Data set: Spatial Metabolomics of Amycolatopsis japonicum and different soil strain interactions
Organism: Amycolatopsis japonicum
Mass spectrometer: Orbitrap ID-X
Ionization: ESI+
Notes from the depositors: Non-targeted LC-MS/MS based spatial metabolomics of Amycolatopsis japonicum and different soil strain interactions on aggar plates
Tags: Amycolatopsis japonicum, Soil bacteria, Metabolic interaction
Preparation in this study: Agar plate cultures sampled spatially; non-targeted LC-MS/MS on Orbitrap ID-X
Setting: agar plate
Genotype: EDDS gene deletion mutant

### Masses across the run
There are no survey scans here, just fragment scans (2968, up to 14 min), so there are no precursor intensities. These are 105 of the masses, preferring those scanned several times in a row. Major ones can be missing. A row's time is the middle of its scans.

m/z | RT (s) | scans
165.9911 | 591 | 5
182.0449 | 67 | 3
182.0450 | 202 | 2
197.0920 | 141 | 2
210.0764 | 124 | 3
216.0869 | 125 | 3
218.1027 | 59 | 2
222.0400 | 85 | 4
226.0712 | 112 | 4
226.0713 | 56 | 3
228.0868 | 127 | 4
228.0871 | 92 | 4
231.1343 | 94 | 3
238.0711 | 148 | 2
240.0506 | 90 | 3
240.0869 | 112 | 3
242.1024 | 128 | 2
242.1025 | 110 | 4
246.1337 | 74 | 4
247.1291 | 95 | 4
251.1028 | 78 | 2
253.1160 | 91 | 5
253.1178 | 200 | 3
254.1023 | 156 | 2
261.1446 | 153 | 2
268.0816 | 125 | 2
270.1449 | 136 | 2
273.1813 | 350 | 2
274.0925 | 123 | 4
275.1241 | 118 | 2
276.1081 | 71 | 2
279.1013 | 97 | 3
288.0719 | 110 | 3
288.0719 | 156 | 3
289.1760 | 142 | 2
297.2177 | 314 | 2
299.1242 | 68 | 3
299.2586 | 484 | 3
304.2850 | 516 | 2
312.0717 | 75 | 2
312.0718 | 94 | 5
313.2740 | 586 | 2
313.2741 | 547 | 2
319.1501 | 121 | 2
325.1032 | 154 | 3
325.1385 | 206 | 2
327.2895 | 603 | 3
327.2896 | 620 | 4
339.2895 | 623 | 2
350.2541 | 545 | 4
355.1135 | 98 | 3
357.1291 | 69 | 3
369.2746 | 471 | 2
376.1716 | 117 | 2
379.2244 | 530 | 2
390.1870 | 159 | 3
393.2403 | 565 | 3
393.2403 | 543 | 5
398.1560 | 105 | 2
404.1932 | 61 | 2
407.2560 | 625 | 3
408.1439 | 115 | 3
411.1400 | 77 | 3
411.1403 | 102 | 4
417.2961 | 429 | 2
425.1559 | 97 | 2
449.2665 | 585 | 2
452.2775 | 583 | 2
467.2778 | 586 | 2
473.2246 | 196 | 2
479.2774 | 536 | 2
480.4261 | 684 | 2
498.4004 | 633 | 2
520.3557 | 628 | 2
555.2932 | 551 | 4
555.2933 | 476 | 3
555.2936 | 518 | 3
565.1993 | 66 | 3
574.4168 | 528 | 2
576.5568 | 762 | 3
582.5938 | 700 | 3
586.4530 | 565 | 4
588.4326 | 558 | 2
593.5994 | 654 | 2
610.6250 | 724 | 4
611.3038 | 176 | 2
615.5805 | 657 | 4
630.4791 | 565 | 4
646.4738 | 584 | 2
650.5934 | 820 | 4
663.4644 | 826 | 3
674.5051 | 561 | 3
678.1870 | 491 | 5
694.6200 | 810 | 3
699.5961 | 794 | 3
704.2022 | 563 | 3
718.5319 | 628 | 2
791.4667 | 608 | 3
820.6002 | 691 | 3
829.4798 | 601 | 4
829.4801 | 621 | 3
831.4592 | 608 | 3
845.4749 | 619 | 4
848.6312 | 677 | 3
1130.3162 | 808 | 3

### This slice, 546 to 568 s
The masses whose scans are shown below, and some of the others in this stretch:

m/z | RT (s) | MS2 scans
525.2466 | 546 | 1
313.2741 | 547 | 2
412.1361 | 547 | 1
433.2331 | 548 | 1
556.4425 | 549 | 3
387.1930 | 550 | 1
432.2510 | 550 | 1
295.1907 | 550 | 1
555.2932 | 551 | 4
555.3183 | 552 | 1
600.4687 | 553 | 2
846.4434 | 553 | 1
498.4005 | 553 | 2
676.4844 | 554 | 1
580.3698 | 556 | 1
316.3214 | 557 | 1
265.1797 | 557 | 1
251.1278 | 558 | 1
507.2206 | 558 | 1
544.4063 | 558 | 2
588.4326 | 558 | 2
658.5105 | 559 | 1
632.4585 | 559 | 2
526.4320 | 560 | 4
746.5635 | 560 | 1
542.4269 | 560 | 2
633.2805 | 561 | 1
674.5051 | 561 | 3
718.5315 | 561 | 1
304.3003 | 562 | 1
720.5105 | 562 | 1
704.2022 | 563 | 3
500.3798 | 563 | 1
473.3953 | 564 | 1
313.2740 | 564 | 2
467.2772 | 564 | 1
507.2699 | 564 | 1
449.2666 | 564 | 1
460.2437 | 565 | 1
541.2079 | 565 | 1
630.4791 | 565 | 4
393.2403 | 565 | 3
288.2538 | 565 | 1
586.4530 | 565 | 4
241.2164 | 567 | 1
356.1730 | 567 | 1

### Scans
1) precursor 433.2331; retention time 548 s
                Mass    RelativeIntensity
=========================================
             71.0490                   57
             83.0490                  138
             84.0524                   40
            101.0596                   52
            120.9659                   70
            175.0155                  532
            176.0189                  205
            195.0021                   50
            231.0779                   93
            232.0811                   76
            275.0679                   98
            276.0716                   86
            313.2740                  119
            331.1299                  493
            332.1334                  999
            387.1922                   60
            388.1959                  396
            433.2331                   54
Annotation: Small ions: 101.0596 C5H9O2+, 83.0490 C5H7O+, 71.0490 C4H7O+. No formula scored well. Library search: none.

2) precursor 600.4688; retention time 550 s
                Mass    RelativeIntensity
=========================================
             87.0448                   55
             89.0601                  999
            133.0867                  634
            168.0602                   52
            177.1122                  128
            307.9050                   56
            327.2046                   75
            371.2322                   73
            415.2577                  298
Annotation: [M+NH4]+ of C30H62O10; probably Polidocanol, CCCCCCCCCCCCOCCOCCOCCOCCOCCOCCOCCOCCOCCO or a near isomer. Class: Organooxygen compounds. This scan alone may not settle the call.
Peak formulas, by exact mass: 177.1122 = C8H17O4+ | 133.0867 = C6H13O3+ | 89.0601 = C4H9O2+ | 87.0448 = C4H7O2+

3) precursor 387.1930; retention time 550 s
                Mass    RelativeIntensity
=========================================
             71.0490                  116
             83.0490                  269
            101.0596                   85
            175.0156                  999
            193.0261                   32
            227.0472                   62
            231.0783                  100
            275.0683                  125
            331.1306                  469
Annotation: Neutral losses: C4H8 to 331.1306. Small ions: 101.0596 C5H9O2+, 83.0490 C5H7O+, 71.0490 C4H7O+. Candidate ion formulas, none certain: C19H32O6P+, score 0.47. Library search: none.

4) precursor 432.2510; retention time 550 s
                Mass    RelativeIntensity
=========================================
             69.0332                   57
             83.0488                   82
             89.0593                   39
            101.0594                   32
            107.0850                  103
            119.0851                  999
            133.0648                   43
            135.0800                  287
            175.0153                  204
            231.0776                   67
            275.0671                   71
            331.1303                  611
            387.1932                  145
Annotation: Neutral losses: C2H7N to 387.1932. Small ions: 135.0800 C9H11O+, 119.0851 C9H11+, 107.0850 C8H11+, 83.0488 C5H7O+, 69.0332 C4H5O+. Candidate ion formulas, none certain: C21H39NO6P+, score 0.50. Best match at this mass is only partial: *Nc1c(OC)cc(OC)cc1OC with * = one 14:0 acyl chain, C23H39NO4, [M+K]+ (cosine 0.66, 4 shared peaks).

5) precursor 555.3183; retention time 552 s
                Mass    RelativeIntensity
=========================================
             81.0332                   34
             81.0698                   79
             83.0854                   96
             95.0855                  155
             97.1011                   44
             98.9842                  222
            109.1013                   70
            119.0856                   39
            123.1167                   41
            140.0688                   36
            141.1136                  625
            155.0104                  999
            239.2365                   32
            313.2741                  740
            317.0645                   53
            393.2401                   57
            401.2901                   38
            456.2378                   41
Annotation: Small ions: 141.1136 C6H13N4+, 109.1013 C8H13+, 95.0855 C7H11+, 83.0854 C6H11+, 81.0698 C6H9+. No formula scored well. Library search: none.

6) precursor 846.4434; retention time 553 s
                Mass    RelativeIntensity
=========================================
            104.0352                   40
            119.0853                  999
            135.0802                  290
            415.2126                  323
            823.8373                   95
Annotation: Small ions: 135.0802 C9H11O+, 119.0853 C9H11+. No formula scored well. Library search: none.

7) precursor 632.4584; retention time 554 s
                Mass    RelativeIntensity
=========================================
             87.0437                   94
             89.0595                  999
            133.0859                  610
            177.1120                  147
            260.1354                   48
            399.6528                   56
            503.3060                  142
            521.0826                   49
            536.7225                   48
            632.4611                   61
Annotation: [M+NH4]+ of C30H62O12; best candidate, uncertain: CCCCCCCCOCCOCCOCCOCCOCCOCCOCCOCCOCCOCCOCCO. Class: Organooxygen compounds.
Peak formulas, by exact mass: 632.4611 = C30H66NO12+ (precursor) | 503.3060 = C22H47O12+ | 177.1120 = C8H17O4+ | 133.0859 = C6H13O3+ | 89.0595 = C4H9O2+ | 87.0437 = C4H7O2+
Chance of each structure for C30H62O12 [M+NH4]+: 0.60 CCCCCCCCOCCOCCOCCOCCOCCOCCOCCOCCOCCOCCOCCO | 0.40 something else

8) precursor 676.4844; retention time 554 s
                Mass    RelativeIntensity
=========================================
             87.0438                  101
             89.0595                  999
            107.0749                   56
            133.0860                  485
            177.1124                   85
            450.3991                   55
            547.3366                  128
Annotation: [M+NH4]+ of C32H66O13; best candidate, uncertain: CCCCCCCCOCCOCCOCCOCCOCCOCCOCCOCCOCCOCCOCCOCCO. Class: Organooxygen compounds.
Peak formulas, by exact mass: 177.1124 = C8H17O4+ | 133.0860 = C6H13O3+ | 89.0595 = C4H9O2+ | 87.0438 = C4H7O2+
Chance of each structure for C32H66O13 [M+NH4]+: 0.69 CCCCCCCCOCCOCCOCCOCCOCCOCCOCCOCCOCCOCCOCCOCCO | 0.31 something else

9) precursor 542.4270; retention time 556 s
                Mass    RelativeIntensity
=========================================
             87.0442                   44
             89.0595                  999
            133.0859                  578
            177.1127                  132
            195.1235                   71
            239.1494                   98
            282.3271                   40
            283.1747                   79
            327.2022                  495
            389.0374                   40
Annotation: Ion C27H60NO9+, likely [M+NH4]+ of C27H56O9; structure open.
Peak formulas, by exact mass: 327.2022 = C14H31O8+ | 283.1747 = C12H27O7+ | 239.1494 = C10H23O6+ | 195.1235 = C8H19O5+ | 177.1127 = C8H17O4+ | 133.0859 = C6H13O3+ | 89.0595 = C4H9O2+ | 87.0442 = C4H7O2+
Chance of each structure for C27H56O9 [M+NH4]+: 0.14 CCCCCCCCCCCOCCOCCOCCOCCOCCOCCOCCOCCO | 0.86 something else

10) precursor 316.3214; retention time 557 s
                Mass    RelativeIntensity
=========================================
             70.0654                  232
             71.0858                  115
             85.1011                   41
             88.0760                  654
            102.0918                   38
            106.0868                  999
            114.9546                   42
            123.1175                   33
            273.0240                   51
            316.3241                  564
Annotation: Candidate ion formulas, none certain: C19H42NO2+, score 0.88. Assuming C19H42NO2+: assigned product ions: 106.0868 C4H12NO2+, 88.0760 C4H10NO+, 85.1011 C6H13+, 71.0858 C5H11+, 70.0654 C4H8N+. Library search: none. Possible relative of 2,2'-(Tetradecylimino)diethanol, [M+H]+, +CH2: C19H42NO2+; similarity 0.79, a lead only.

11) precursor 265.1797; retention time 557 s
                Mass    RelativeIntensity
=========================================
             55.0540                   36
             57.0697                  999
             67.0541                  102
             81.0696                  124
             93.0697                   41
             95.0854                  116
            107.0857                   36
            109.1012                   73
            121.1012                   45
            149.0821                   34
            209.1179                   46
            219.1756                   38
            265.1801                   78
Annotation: Composition C16H25O3+; not identified further.
Peak formulas, by exact mass: 265.1801 = C16H25O3+ (precursor) | 209.1179 = C12H17O3+ loss of C4H8 | 121.1012 = C9H13+ | 109.1012 = C8H13+ | 95.0854 = C7H11+ | 93.0697 = C7H9+ | 81.0696 = C6H9+ | 67.0541 = C5H7+ | 57.0697 = C4H9+

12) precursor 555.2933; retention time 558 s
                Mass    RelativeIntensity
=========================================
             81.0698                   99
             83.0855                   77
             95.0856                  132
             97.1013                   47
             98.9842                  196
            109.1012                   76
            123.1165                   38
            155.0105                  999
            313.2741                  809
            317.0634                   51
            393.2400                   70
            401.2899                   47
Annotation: Probably LPI 16:0, C25H49O12P, as [M+H-H2O]+.
Peak formulas, by exact mass: 401.2899 = C22H41O6+ | 393.2400 = C19H38O6P+ | 317.0634 = C9H18O10P+ | 313.2741 = C19H37O3+ | 155.0105 = C3H8O5P+ | 109.1012 = C8H13+ | 98.9842 = H4O4P+ | 97.1013 = C7H13+ | 95.0856 = C7H11+ | 83.0855 = C6H11+ | 81.0698 = C6H9+

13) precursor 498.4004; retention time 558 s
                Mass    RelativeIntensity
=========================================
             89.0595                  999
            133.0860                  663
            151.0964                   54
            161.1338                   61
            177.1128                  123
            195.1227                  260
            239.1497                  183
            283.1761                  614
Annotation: Tentative composition C25H56NO8+.
Peak formulas, by exact mass: 195.1227 = C8H19O5+ | 177.1128 = C8H17O4+ | 151.0964 = C6H15O4+ | 133.0860 = C6H13O3+ | 89.0595 = C4H9O2+
Chance of each structure for C25H52O8 [M+NH4]+: 0.09 OCCCCCCCCCCCCCOCCOCCOCCOCCOCCOCCO (in silico) | 0.03 CCCCCCCCCCCC(O)COCCOCCOCCOCCOCCOCCO (in silico) | 0.88 something else

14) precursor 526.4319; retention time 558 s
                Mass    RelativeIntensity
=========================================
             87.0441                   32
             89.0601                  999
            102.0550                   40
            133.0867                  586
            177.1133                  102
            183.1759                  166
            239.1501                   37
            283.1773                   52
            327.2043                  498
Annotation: Ion C27H60NO8+, likely [M+NH4]+ of C27H56O8; structure open. Class: Organooxygen compounds. This scan alone may not settle the call.
Chance of each structure for C27H56O8 [M+NH4]+: 0.16 CCCCCCCCCCCCCOCCOCCOCCOCCOCCOCCOCCO | 0.05 CCCCCCCCCCCC(C)OCCOCCOCCOCCOCCOCCOCCO (in silico) | 0.79 something else

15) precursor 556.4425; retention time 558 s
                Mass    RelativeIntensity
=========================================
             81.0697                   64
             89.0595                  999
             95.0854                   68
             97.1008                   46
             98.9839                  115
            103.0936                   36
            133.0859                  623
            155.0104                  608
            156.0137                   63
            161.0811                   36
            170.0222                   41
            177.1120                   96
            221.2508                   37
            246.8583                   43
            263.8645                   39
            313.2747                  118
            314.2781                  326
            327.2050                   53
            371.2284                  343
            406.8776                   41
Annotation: Tentatively Octaethylene glycol monododecyl ether, CCCCCCCCCCCCOCCOCCOCCOCCOCCOCCOCCOCCO or a related isomer (C28H58O9, [M+NH4]+). Class: Organooxygen compounds.
Peak formulas, by exact mass: 371.2284 = C16H35O9+ | 177.1120 = C8H17O4+ | 133.0859 = C6H13O3+ | 97.1008 = C7H13+ | 95.0854 = C7H11+ | 89.0595 = C4H9O2+ | 81.0697 = C6H9+

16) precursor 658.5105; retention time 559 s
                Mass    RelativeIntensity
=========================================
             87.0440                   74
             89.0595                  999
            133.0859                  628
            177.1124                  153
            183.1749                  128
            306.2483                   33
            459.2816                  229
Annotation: Ion C33H72NO11+, likely [M+NH4]+ of C33H68O11; structure open. Class: Organooxygen compounds.
Peak formulas, by exact mass: 183.1749 = C12H23O+ | 177.1124 = C8H17O4+ | 133.0859 = C6H13O3+ | 89.0595 = C4H9O2+ | 87.0440 = C4H7O2+
Chance of each structure for C33H68O11 [M+NH4]+: 0.23 C13-Alcohol-10-ethoxylate, CCCCCCCCCCCCCOCCOCCOCCOCCOCCOCCOCCOCCOCCOCCO | 0.20 CCCCCCCCCCCC(C)OCCOCCOCCOCCOCCOCCOCCOCCOCCOCCO | 0.05 CC(C)CCCCCCCCCCOCCOCCOCCOCCOCCOCCOCCOCCOCCOCCO | 0.52 something else

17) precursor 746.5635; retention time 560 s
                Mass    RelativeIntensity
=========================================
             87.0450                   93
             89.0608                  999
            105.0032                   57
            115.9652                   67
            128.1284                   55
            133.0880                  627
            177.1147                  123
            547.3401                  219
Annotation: Tentative composition C37H80NO13+. The call may need more than this one scan.

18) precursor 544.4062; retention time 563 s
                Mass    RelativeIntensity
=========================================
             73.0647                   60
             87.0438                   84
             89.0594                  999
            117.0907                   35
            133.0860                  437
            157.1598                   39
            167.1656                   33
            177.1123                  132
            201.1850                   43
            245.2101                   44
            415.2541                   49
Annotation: [M+NH4]+ of C26H54O10; best candidate, uncertain: CCCCCCCCOCCOCCOCCOCCOCCOCCOCCOCCOCCO. Class: Organooxygen compounds.
Peak formulas, by exact mass: 415.2541 = C18H39O10+ | 245.2101 = C14H29O3+ | 201.1850 = C12H25O2+ | 177.1123 = C8H17O4+ | 133.0860 = C6H13O3+ | 89.0594 = C4H9O2+ | 87.0438 = C4H7O2+ | 73.0647 = C4H9O+
Chance of each structure for C26H54O10 [M+NH4]+: 0.66 CCCCCCCCOCCOCCOCCOCCOCCOCCOCCOCCOCCO | 0.04 CCCCC(CC)COCCOCCOCCOCCOCCOCCOCCOCCOCCO | 0.30 something else

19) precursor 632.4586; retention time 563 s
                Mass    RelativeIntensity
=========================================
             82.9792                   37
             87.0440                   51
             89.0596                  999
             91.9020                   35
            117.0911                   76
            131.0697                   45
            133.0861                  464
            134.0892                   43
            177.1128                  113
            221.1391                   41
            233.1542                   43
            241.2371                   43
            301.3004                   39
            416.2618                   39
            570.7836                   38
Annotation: [M+NH4]+ of C30H62O12; best candidate, uncertain: CCCCCCCCOCCOCCOCCOCCOCCOCCOCCOCCOCCOCCOCCO. Class: Organooxygen compounds.
Peak formulas, by exact mass: 233.1542 = C15H21O2+ | 177.1128 = C8H17O4+ | 133.0861 = C6H13O3+ | 131.0697 = C6H11O3+ | 117.0911 = C6H13O2+ | 89.0596 = C4H9O2+ | 87.0440 = C4H7O2+
Chance of each structure for C30H62O12 [M+NH4]+: 0.59 CCCCCCCCOCCOCCOCCOCCOCCOCCOCCOCCOCCOCCOCCO | 0.41 something else

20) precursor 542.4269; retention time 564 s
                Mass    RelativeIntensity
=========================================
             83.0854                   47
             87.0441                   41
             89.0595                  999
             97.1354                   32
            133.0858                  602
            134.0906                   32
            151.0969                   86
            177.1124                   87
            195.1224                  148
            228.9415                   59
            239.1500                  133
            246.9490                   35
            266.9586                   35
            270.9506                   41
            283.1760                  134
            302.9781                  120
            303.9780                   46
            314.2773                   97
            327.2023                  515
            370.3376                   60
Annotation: Ion C27H60NO9+, likely [M+NH4]+ of C27H56O9; structure open.
Peak formulas, by exact mass: 195.1224 = C8H19O5+ | 177.1124 = C8H17O4+ | 151.0969 = C6H15O4+ | 133.0858 = C6H13O3+ | 89.0595 = C4H9O2+ | 87.0441 = C4H7O2+ | 83.0854 = C6H11+
Chance of each structure for C27H56O9 [M+NH4]+: 0.13 CCCCCCCCCCCOCCOCCOCCOCCOCCOCCOCCOCCO | 0.87 something else

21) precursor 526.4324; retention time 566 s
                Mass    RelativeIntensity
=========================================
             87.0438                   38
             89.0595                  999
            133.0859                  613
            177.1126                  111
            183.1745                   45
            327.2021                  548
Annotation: Ion C27H60NO8+, likely [M+NH4]+ of C27H56O8; structure open. Class: Organooxygen compounds.
Peak formulas, by exact mass: 327.2021 = C14H31O8+ | 183.1745 = C12H23O+
Chance of each structure for C27H56O8 [M+NH4]+: 0.19 CCCCCCCCCCCCCOCCOCCOCCOCCOCCOCCOCCO | 0.10 CCCCCCCCCCCC(C)OCCOCCOCCOCCOCCOCCOCCO (in silico) | 0.71 something else

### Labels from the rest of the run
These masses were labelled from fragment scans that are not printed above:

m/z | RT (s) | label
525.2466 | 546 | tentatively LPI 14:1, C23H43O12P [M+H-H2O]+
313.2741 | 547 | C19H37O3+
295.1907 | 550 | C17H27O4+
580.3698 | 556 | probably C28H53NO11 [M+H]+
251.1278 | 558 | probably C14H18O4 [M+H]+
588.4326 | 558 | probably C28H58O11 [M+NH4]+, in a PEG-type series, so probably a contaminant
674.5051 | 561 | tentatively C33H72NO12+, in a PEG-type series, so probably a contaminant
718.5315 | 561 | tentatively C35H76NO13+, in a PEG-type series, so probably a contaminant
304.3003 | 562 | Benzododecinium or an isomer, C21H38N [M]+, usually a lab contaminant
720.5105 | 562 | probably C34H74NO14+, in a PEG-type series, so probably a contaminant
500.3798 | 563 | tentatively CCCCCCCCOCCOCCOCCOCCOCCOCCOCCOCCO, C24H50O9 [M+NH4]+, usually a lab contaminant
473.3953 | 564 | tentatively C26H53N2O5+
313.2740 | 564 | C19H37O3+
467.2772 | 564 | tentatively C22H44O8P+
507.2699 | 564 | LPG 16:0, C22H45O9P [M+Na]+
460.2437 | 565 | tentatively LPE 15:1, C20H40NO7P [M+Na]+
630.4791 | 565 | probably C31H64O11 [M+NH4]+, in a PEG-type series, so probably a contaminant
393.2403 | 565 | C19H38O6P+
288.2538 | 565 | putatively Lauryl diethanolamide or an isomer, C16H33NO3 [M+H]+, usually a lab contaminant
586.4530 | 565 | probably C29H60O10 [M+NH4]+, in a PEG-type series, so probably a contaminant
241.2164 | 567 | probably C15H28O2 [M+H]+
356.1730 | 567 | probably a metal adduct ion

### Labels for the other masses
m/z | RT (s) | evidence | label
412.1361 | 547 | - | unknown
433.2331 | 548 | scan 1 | unknown
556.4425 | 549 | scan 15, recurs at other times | tentatively Octaethylene glycol monododecyl ether or an isomer, C28H58O9 [M+NH4]+, usually a lab contaminant (perhaps background, or a peak's tail)
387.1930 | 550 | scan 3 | unknown
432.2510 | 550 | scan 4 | unknown
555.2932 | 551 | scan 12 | likely LPI 16:0, C25H49O12P [M+H-H2O]+
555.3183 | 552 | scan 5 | unknown
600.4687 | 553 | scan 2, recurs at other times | likely Polidocanol or an isomer, C30H62O10 [M+NH4]+, usually a lab contaminant (perhaps background, or a peak's tail)
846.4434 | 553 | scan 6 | unknown
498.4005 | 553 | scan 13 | tentatively C25H56NO8+, in a PEG-type series, so probably a contaminant
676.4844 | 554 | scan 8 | tentatively CCCCCCCCOCCOCCOCCOCCOCCOCCOCCOCCOCCOCCOCCOCCO, C32H66O13 [M+NH4]+, usually a lab contaminant
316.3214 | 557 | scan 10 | unknown
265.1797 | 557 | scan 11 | C16H25O3+
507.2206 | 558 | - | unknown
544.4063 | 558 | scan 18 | tentatively CCCCCCCCOCCOCCOCCOCCOCCOCCOCCOCCOCCO, C26H54O10 [M+NH4]+, usually a lab contaminant
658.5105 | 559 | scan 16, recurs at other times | probably C33H68O11 [M+NH4]+ (perhaps background, or a peak's tail)
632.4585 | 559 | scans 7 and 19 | tentatively CCCCCCCCOCCOCCOCCOCCOCCOCCOCCOCCOCCOCCOCCO, C30H62O12 [M+NH4]+, usually a lab contaminant
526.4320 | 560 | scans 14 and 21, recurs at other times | probably C27H56O8 [M+NH4]+ (perhaps background, or a peak's tail)
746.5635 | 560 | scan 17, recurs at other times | tentatively C37H80NO13+ (perhaps background, or a peak's tail)
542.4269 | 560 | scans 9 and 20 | probably C27H56O9 [M+NH4]+, in a PEG-type series, so probably a contaminant
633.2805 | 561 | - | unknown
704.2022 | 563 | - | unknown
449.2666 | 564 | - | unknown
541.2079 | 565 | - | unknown